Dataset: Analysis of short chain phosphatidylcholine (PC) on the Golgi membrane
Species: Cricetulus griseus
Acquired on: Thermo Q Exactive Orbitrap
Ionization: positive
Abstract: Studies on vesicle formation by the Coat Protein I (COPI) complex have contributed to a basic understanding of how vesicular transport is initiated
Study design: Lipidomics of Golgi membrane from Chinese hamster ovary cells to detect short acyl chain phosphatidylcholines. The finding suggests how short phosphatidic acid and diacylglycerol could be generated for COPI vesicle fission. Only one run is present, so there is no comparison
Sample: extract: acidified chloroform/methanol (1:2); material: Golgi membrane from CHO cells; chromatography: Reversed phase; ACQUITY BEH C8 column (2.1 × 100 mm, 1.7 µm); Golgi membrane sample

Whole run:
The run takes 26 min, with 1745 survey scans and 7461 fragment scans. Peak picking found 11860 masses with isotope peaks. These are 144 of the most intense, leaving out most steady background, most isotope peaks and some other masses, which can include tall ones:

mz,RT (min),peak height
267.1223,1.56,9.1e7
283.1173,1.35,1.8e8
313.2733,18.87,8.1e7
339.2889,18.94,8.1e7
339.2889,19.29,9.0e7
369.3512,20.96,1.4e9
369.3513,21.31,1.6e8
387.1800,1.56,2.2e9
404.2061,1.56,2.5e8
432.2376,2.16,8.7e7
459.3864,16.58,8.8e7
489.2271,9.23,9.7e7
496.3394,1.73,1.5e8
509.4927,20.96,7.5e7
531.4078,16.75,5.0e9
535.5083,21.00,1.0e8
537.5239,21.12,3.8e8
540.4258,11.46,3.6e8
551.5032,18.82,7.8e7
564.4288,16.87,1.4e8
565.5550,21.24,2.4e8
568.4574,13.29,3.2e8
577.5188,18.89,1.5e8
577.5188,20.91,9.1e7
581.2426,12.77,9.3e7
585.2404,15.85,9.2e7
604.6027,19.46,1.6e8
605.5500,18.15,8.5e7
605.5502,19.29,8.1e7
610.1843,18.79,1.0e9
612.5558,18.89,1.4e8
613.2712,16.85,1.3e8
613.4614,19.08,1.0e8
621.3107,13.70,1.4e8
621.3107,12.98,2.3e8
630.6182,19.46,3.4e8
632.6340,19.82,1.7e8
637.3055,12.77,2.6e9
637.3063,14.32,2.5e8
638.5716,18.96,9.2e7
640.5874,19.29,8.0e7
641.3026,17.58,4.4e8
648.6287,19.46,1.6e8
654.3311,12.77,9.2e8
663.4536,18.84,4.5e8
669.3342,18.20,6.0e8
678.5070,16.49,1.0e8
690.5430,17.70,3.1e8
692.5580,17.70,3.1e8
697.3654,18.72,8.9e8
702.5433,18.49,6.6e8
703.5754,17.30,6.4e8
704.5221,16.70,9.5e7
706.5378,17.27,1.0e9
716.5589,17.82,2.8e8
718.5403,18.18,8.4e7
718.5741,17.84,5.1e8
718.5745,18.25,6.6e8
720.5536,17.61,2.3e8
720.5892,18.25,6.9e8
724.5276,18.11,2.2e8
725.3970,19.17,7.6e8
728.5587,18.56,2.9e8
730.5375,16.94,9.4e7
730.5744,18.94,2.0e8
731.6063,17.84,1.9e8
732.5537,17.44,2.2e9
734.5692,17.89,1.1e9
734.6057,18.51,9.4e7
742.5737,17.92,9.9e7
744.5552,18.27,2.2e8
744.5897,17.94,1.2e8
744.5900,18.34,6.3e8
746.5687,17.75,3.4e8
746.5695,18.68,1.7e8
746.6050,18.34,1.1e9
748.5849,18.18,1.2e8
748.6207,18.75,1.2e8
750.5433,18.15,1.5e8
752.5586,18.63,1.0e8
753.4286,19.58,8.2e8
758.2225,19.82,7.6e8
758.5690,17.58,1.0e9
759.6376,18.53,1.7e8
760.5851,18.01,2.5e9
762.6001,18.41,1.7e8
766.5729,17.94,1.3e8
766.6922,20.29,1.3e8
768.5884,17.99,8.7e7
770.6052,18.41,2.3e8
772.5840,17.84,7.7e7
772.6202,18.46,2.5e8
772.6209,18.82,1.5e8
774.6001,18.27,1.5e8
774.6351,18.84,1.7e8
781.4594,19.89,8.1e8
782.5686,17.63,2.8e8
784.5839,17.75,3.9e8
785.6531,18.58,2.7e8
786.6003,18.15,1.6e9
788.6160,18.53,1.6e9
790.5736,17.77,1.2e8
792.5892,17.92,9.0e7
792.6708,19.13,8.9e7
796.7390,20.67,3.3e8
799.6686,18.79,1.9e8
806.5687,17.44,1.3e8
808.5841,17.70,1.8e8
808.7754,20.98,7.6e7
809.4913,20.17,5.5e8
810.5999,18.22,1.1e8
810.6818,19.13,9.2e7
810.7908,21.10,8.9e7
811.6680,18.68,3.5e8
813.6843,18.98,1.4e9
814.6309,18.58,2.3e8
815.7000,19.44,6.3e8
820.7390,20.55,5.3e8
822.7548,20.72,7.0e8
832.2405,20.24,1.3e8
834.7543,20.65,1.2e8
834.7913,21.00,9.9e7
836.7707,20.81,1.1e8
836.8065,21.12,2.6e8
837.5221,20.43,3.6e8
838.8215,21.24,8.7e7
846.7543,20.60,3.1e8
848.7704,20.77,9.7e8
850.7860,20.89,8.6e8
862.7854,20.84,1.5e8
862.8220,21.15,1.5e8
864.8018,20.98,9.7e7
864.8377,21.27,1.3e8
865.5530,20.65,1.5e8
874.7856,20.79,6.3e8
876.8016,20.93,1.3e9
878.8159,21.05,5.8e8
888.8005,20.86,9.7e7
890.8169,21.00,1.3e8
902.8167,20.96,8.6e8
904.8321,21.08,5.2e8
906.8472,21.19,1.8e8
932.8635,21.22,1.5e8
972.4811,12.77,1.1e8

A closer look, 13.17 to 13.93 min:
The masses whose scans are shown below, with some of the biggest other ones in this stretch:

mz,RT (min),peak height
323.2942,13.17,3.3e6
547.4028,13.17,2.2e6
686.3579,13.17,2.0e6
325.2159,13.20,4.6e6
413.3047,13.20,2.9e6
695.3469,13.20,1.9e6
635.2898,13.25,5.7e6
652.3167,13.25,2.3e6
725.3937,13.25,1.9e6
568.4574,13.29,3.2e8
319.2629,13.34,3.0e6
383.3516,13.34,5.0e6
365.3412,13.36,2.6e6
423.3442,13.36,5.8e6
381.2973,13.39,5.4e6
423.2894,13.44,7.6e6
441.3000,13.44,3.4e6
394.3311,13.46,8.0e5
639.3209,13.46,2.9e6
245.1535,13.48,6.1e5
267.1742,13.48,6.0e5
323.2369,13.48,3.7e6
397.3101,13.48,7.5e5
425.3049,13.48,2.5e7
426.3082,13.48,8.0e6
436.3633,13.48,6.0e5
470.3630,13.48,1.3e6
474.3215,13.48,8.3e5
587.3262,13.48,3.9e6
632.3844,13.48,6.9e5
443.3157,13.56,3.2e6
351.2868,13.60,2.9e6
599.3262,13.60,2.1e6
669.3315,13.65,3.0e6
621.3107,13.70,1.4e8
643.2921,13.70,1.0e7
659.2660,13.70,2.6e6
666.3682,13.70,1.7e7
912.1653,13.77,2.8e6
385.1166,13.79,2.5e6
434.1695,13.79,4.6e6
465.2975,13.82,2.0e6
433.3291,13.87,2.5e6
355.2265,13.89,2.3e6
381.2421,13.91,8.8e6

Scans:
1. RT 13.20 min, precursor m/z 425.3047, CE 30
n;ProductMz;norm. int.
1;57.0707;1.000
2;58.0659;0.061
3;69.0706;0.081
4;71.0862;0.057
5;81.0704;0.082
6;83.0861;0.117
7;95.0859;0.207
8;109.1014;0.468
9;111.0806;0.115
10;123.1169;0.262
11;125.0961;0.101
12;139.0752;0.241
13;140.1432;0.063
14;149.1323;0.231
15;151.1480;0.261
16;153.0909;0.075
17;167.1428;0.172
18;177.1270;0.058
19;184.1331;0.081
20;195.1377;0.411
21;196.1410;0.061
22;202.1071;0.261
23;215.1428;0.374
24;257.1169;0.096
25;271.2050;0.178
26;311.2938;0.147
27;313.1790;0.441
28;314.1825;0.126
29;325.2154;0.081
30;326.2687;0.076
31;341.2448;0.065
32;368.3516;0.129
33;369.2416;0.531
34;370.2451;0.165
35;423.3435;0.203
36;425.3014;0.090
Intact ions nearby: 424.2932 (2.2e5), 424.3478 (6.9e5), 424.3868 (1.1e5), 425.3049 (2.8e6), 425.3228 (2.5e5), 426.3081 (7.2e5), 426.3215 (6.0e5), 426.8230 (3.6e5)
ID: C28H41O3+; most likely C28H40O3 as [M+H]+. No structure assigned.
Fragment ions:
- 425.3014: C28H41O3+ precursor
- 257.1169: C16H17O3+ loss of C12H24
- 215.1428: C15H19O+
- 195.1377: C12H19O2+
- 177.1270: C12H17O+
- 167.1428: C11H19O+
- 153.0909: C9H13O2+
- 151.1480: C11H19+
- 149.1323: C11H17+
- 139.0752: C8H11O2+
- 125.0961: C8H13O+
- 111.0806: C7H11O+
- 109.1014: C8H13+
- 95.0859: C7H11+
- 83.0861: C6H11+
- 81.0704: C6H9+
- 71.0862: C5H11+
- 69.0706: C5H9+
- 57.0707: C4H9+

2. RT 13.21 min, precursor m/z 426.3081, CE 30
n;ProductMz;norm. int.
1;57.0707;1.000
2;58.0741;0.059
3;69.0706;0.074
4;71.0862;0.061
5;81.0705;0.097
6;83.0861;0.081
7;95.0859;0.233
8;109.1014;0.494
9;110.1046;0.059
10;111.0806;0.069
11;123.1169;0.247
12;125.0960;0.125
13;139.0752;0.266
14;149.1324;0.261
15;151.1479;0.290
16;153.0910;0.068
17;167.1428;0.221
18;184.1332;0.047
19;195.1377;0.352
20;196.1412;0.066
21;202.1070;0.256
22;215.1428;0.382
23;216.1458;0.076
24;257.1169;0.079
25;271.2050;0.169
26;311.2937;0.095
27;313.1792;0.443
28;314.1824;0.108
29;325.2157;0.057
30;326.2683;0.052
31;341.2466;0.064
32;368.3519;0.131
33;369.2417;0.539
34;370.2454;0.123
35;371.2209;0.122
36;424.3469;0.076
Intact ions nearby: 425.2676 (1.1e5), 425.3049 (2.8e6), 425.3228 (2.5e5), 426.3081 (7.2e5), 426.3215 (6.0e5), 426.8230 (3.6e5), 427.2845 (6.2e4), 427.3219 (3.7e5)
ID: C28H41O3+; most likely C28H40O3 as [M+H]+. No structure assigned. What was isolated is the M+1 isotope of that ion. The spectrum may be mixed.

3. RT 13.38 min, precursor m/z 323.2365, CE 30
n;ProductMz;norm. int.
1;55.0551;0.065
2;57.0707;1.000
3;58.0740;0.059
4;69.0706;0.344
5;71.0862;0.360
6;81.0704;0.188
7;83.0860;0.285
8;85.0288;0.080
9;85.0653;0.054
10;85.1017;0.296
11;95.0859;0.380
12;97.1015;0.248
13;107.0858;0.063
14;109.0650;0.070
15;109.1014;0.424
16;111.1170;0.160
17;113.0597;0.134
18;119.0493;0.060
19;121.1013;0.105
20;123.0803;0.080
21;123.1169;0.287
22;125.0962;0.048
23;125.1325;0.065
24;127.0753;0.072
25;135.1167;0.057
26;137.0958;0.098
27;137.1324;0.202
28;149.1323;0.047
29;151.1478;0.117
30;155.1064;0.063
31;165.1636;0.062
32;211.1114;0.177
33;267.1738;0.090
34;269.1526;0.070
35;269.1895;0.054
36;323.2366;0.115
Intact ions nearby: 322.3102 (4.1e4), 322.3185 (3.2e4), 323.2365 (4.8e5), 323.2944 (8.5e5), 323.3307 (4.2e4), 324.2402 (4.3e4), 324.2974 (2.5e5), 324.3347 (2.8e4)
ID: Small ions: 165.1636 C12H21+, 151.1478 C11H19+, 137.1324 C10H17+, 135.1167 C10H15+, 125.1325 C9H17+, 123.0803 C8H11O+, 121.1013 C9H13+, 113.0597 C6H9O2+, 111.1170 C8H15+, 109.1014 C8H13+, 109.0650 C7H9O+, 107.0858 C8H11+, 97.1015 C7H13+, 95.0859 C7H11+, 85.1017 C6H13+, 85.0653 C5H9O+, 85.0288 C4H5O2+, 83.0860 C6H11+, 81.0704 C6H9+, 71.0862 C5H11+, 69.0706 C5H9+. Formula: undetermined. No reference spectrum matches. The spectrum may be mixed.

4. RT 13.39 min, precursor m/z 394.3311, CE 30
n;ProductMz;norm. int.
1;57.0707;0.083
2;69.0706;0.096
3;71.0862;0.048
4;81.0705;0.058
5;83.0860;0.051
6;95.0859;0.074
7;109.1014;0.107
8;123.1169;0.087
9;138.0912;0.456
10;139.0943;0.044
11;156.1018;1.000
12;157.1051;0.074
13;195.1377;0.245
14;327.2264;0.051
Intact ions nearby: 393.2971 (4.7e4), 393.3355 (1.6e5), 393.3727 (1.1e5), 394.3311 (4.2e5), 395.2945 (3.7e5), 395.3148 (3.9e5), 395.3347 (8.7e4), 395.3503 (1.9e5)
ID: Composition C24H44NO3+; not identified further.
Fragment ions:
- 195.1377: C12H19O2+ loss of C12H25NO
- 156.1018: C8H14NO2+
- 138.0912: C8H12NO+
- 109.1014: C8H13+
- 95.0859: C7H11+
- 83.0860: C6H11+
- 81.0705: C6H9+
- 71.0862: C5H11+
- 69.0706: C5H9+
- 57.0707: C4H9+

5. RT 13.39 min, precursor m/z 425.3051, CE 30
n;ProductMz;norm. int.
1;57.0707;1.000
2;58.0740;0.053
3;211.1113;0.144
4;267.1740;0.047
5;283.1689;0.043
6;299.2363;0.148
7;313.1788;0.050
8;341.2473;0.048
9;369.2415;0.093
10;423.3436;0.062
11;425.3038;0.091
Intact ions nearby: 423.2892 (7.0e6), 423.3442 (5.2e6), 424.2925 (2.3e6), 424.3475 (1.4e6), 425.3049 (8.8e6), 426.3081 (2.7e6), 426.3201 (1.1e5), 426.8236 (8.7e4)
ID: Composition C28H41O3+; not identified further.
Fragment ions:
- 425.3038: C28H41O3+ precursor
- 341.2473: C23H33O2+ loss of C5H8O
- 283.1689: C19H23O2+ loss of C9H18O
- 267.1740: C19H23O+ loss of C9H18O2
- 211.1113: C15H15O+
- 57.0707: C4H9+

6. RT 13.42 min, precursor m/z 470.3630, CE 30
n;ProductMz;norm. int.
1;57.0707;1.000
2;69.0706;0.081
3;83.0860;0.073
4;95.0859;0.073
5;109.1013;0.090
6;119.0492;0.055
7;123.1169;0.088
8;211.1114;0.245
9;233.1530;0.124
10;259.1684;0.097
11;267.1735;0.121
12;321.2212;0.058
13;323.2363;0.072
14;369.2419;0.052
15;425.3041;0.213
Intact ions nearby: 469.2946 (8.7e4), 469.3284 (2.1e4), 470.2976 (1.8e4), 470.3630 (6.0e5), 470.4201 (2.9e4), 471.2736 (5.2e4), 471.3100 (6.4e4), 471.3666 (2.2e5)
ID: Ion formula probably C30H48NO3+.
Fragment ions:
- 369.2419: C24H33O3+ loss of C6H15N
- 211.1114: C15H15O+
- 119.0492: C8H7O+
- 109.1013: C8H13+
- 95.0859: C7H11+
- 83.0860: C6H11+
- 69.0706: C5H9+
- 57.0707: C4H9+

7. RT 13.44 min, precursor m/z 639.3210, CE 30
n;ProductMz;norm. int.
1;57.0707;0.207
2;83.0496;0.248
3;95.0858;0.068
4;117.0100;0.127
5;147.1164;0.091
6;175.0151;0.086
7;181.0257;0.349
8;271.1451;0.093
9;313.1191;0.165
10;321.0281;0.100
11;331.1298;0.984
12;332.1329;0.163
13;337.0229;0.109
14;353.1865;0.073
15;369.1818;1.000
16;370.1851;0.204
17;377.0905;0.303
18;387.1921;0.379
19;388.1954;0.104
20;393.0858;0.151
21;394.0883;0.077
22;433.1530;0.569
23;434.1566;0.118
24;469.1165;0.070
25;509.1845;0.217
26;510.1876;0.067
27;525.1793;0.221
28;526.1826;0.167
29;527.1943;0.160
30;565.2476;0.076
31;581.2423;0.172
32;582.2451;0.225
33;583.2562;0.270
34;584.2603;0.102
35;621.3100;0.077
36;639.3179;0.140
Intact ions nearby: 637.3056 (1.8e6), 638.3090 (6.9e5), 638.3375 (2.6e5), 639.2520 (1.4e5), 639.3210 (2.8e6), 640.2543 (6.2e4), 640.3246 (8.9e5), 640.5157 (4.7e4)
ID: Small ions: 95.0858 C7H11+, 83.0496 C5H7O+. Formula: undetermined. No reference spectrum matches.

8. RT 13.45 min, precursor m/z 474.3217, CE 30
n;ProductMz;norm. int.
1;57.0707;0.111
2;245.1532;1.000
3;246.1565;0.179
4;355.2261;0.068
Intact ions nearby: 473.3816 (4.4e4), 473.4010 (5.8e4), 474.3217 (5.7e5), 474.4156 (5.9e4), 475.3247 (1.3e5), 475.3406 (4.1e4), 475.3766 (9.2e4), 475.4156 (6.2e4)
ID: Ion formula probably C28H44NO5+.
Fragment ions:
- 355.2261: C23H31O3+ loss of C5H13NO2
- 245.1532: C16H21O2+
- 57.0707: C4H9+

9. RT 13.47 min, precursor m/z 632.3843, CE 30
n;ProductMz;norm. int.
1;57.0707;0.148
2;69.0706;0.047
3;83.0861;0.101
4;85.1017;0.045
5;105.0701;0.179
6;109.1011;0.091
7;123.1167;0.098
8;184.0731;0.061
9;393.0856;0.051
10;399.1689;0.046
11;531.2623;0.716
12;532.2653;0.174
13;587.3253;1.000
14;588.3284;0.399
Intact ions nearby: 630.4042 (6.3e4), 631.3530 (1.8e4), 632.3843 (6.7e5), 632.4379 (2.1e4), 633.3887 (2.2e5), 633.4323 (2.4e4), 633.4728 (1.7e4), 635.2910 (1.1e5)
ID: Small ions: 109.1011 C8H13+, 105.0701 C8H9+, 83.0861 C6H11+. Formula: undetermined. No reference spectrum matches.

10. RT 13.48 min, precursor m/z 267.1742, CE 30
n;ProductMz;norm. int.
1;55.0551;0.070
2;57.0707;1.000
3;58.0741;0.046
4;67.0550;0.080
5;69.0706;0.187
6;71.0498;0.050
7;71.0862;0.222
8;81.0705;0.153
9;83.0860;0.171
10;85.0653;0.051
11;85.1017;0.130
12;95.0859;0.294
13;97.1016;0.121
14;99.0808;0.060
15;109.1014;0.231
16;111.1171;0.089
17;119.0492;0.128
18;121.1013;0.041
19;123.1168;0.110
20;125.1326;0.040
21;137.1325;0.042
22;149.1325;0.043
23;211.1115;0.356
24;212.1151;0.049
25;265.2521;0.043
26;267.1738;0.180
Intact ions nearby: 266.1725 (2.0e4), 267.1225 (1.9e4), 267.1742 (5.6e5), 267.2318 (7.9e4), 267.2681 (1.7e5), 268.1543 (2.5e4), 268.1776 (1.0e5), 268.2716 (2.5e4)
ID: Ion formula probably C19H23O+.
Fragment ions:
- 267.1738: C19H23O+ precursor
- 211.1115: C15H15O+ loss of C4H8
- 149.1325: C11H17+ loss of C8H6O
- 137.1325: C10H17+ loss of C9H6O
- 125.1326: C9H17+ loss of C10H6O
- 121.1013: C9H13+ loss of C10H10O
- 119.0492: C8H7O+ loss of C11H16
- 111.1171: C8H15+ loss of C11H8O
- 109.1014: C8H13+ loss of C11H10O
- 99.0808: C6H11O+ loss of C13H12
- 97.1016: C7H13+ loss of C12H10O
- 95.0859: C7H11+ loss of C12H12O
- 85.1017: C6H13+ loss of C13H10O
- 85.0653: C5H9O+ loss of C14H14
- 83.0860: C6H11+ loss of C13H12O
- 81.0705: C6H9+ loss of C13H14O
- 71.0862: C5H11+ loss of C14H12O
- 71.0498: C4H7O+ loss of C15H16
- 69.0706: C5H9+ loss of C14H14O
- 67.0550: C5H7+
- 57.0707: C4H9+
- 55.0551: C4H7+

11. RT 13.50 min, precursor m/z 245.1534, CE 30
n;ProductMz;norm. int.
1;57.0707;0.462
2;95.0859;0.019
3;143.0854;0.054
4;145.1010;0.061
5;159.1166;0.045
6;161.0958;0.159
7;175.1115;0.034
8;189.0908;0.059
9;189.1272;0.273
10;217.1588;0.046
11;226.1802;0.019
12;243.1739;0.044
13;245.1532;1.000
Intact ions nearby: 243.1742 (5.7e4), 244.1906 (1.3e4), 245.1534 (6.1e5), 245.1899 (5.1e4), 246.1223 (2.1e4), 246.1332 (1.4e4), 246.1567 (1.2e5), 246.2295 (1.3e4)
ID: Appears at about the same time as scan 8, whose fragments include this mass, so it may be a piece formed before the scan. Going by this scan only: Composition C16H21O2+; not identified further.
Fragment ions:
- 245.1532: C16H21O2+ precursor
- 217.1588: C15H21O+ loss of CO
- 189.1272: C13H17O+ loss of C3H4O
- 189.0908: C12H13O2+ loss of C4H8
- 175.1115: C12H15O+ loss of C4H6O
- 161.0958: C11H13O+ loss of C5H8O
- 159.1166: C12H15+ loss of C4H6O2
- 145.1010: C11H13+ loss of C5H8O2
- 143.0854: C11H11+ loss of C5H10O2
- 95.0859: C7H11+ loss of C9H10O2
- 57.0707: C4H9+ loss of C12H12O2

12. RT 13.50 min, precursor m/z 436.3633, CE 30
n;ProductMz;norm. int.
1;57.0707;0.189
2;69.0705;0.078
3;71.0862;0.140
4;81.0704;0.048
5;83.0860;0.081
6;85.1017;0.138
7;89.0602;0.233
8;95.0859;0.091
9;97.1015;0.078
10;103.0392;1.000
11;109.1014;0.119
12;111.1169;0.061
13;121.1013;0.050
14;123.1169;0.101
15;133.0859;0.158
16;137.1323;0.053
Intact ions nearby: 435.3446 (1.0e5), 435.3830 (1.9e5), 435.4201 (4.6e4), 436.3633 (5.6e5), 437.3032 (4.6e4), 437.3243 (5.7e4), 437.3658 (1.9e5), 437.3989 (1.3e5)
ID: Formula candidates: C23H50NO6+ 0.87. If right, neutral C23H46O6, [M+NH4]+. If C23H50NO6+: fragment formulas: 137.1323 C10H17+, 121.1013 C9H13+, 111.1169 C8H15+, 109.1014 C8H13+, 103.0392 C4H7O3+, 97.1015 C7H13+, 95.0859 C7H11+, 85.1017 C6H13+, 83.0860 C6H11+, 81.0704 C6H9+, 71.0862 C5H11+, 69.0705 C5H9+, 57.0707 C4H9+. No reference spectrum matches.

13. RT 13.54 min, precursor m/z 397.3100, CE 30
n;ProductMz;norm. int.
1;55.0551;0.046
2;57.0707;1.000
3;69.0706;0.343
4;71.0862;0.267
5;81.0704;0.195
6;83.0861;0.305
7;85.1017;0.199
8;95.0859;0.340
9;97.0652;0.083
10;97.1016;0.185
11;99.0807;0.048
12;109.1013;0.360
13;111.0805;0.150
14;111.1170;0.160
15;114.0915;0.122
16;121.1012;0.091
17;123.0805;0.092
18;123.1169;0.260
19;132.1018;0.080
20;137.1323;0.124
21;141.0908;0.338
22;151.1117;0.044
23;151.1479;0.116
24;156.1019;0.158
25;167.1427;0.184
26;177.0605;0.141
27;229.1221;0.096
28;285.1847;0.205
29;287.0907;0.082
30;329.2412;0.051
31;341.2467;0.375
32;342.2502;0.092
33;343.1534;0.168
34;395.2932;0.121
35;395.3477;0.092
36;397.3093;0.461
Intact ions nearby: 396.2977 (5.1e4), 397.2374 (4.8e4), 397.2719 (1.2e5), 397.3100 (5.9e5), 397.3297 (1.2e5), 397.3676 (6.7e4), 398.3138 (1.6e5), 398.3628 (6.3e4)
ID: Ion formula probably C27H41O2+.
Fragment ions:
- 397.3093: C27H41O2+ precursor
- 285.1847: C19H25O2+ loss of C8H16
- 229.1221: C15H17O2+ loss of C12H24
- 167.1427: C11H19O+
- 151.1479: C11H19+
- 151.1117: C10H15O+
- 141.0908: C8H13O2+
- 137.1323: C10H17+
- 123.0805: C8H11O+
- 121.1012: C9H13+
- 111.1170: C8H15+
- 111.0805: C7H11O+
- 109.1013: C8H13+
- 99.0807: C6H11O+
- 97.1016: C7H13+
- 97.0652: C6H9O+
- 95.0859: C7H11+
- 85.1017: C6H13+
- 83.0861: C6H11+
- 81.0704: C6H9+
- 71.0862: C5H11+
- 69.0706: C5H9+
- 57.0707: C4H9+
- 55.0551: C4H7+

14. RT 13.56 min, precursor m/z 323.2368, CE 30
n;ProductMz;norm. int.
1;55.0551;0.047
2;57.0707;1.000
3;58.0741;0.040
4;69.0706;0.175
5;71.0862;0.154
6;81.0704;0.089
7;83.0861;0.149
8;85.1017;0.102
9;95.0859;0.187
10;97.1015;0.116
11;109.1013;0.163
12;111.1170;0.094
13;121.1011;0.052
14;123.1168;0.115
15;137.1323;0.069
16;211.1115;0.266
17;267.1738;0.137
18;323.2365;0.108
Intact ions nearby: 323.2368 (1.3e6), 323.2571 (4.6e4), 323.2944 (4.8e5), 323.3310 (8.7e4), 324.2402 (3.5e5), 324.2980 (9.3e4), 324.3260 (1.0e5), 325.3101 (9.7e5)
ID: Mass differences fit C4H8 to 267.1738. Small ions: 137.1323 C10H17+, 121.1011 C9H13+, 111.1170 C8H15+, 109.1013 C8H13+, 97.1015 C7H13+, 95.0859 C7H11+, 85.1017 C6H13+, 83.0861 C6H11+, 81.0704 C6H9+, 71.0862 C5H11+, 69.0706 C5H9+. Formula: undetermined. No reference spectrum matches.

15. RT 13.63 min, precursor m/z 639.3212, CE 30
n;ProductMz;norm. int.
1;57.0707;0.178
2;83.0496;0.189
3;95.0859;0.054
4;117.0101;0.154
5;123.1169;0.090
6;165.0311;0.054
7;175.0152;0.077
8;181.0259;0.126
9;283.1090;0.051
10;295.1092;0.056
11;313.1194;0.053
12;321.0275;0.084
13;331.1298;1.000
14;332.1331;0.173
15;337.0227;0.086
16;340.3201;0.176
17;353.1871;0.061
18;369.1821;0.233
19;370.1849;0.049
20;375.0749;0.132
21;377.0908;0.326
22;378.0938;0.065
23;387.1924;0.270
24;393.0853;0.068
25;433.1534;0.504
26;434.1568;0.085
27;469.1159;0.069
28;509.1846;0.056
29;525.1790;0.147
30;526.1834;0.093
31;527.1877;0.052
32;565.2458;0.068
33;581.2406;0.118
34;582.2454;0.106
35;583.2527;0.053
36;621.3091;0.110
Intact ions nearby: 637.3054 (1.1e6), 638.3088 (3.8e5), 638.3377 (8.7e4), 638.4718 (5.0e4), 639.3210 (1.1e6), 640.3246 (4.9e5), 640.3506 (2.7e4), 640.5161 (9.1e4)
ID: Ion formula probably C33H53O8P2+. Another ion of the same compound would help confirm this.

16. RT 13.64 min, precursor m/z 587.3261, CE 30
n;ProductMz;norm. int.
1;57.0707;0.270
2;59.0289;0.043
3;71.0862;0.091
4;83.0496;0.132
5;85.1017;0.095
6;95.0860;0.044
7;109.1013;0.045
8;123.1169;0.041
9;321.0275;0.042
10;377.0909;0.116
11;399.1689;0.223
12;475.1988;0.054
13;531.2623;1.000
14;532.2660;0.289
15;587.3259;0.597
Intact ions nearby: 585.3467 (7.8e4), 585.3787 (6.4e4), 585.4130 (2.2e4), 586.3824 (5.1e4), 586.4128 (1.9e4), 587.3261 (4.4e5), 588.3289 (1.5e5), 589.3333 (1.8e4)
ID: Ion formula probably C26H51O14+. The call may need more than this one scan.

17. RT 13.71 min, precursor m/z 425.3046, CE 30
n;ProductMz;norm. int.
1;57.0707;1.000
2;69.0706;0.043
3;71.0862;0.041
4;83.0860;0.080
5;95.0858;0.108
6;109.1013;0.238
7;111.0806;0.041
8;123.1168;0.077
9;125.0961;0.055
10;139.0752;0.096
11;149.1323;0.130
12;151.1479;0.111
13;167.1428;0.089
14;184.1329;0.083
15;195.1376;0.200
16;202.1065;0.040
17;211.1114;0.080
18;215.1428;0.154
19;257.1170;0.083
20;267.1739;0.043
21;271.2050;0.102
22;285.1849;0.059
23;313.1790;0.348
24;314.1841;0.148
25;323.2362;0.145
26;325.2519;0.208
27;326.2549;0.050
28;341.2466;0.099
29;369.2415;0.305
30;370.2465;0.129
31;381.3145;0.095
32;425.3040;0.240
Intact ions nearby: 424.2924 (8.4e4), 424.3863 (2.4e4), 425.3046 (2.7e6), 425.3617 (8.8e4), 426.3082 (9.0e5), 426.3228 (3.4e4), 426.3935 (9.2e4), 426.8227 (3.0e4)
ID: C28H41O3+; most likely C28H40O3 as [M+H]+. No structure assigned.
Fragment ions:
- 425.3040: C28H41O3+ precursor
- 381.3145: C27H41O+ loss of CO2
- 285.1849: C19H25O2+ loss of C9H16O
- 267.1739: C19H23O+ loss of C9H18O2
- 257.1170: C16H17O3+ loss of C12H24
- 215.1428: C15H19O+
- 211.1114: C15H15O+
- 195.1376: C12H19O2+
- 167.1428: C11H19O+
- 151.1479: C11H19+
- 149.1323: C11H17+
- 139.0752: C8H11O2+
- 125.0961: C8H13O+
- 111.0806: C7H11O+
- 109.1013: C8H13+
- 95.0858: C7H11+
- 83.0860: C6H11+
- 71.0862: C5H11+
- 69.0706: C5H9+
- 57.0707: C4H9+

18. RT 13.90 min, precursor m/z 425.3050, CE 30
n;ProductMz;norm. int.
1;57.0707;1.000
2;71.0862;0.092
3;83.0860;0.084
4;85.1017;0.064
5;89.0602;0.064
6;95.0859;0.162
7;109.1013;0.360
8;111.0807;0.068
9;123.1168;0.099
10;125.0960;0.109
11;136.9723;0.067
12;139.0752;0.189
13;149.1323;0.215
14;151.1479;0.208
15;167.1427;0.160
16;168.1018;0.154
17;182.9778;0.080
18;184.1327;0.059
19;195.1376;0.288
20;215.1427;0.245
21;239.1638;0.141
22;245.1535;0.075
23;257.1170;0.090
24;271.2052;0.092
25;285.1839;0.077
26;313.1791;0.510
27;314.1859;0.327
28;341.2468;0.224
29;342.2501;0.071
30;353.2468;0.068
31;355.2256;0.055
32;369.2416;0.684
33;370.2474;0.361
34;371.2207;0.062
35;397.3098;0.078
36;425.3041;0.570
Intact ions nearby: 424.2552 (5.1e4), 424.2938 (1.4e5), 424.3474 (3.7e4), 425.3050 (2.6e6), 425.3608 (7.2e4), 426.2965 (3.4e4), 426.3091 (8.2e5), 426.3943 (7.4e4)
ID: C28H41O3+; most likely C28H40O3 as [M+H]+. No structure assigned.
Fragment ions:
- 425.3041: C28H41O3+ precursor
- 397.3098: C27H41O2+ loss of CO
- 271.2052: C19H27O+ loss of C9H14O2
- 257.1170: C16H17O3+ loss of C12H24
- 245.1535: C16H21O2+ loss of C12H20O
- 239.1638: C14H23O3+ loss of C14H18
- 215.1427: C15H19O+
- 195.1376: C12H19O2+
- 167.1427: C11H19O+
- 151.1479: C11H19+
- 149.1323: C11H17+
- 139.0752: C8H11O2+
- 125.0960: C8H13O+
- 111.0807: C7H11O+
- 109.1013: C8H13+
- 95.0859: C7H11+
- 85.1017: C6H13+
- 83.0860: C6H11+
- 71.0862: C5H11+
- 57.0707: C4H9+

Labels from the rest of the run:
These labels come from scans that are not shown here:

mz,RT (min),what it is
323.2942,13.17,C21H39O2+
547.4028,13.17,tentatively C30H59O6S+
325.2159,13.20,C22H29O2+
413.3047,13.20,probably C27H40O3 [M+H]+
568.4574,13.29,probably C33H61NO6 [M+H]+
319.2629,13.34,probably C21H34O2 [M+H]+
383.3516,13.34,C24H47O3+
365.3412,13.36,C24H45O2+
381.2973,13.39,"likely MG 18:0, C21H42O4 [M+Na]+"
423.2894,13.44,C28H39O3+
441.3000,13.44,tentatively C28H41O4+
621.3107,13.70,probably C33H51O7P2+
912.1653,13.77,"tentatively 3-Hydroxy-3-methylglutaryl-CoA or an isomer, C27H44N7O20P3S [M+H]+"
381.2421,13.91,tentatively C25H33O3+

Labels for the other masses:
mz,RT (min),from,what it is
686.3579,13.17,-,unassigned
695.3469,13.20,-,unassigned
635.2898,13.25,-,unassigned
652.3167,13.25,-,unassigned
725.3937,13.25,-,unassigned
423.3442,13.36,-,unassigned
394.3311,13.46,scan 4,C24H44NO3+
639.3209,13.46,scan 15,tentatively C33H53O8P2+
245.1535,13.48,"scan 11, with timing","C16H21O2+, probably an in-source fragment of the molecule that gives 474.3215 (tentatively C28H44NO5+)"
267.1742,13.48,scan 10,tentatively C19H23O+
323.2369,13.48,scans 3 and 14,unassigned
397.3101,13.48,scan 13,tentatively C27H41O2+
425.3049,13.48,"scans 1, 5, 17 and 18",probably C28H40O3 [M+H]+
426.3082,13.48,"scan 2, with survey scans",probably an isotope peak of 425.3049
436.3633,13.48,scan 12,unassigned
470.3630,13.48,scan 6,tentatively C30H48NO3+
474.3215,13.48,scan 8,tentatively C28H44NO5+
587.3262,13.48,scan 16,tentatively C26H51O14+
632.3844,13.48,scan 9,unassigned
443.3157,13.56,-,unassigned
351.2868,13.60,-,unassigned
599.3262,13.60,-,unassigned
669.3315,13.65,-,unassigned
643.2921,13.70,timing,probably [M+Na]+ of the molecule that gives 621.3107 (C33H50O7P2)
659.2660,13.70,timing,probably [M+K]+ of the molecule that gives 621.3107 (C33H50O7P2)
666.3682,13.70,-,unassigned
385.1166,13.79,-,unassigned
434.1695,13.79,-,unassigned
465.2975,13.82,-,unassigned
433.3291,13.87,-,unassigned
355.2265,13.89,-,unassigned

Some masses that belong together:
- At 13.70 min, 3 masses probably come from one molecule, C33H50O7P2: 621.3107 [M+H]+, 643.2921 [M+Na]+ and 659.2660 [M+K]+.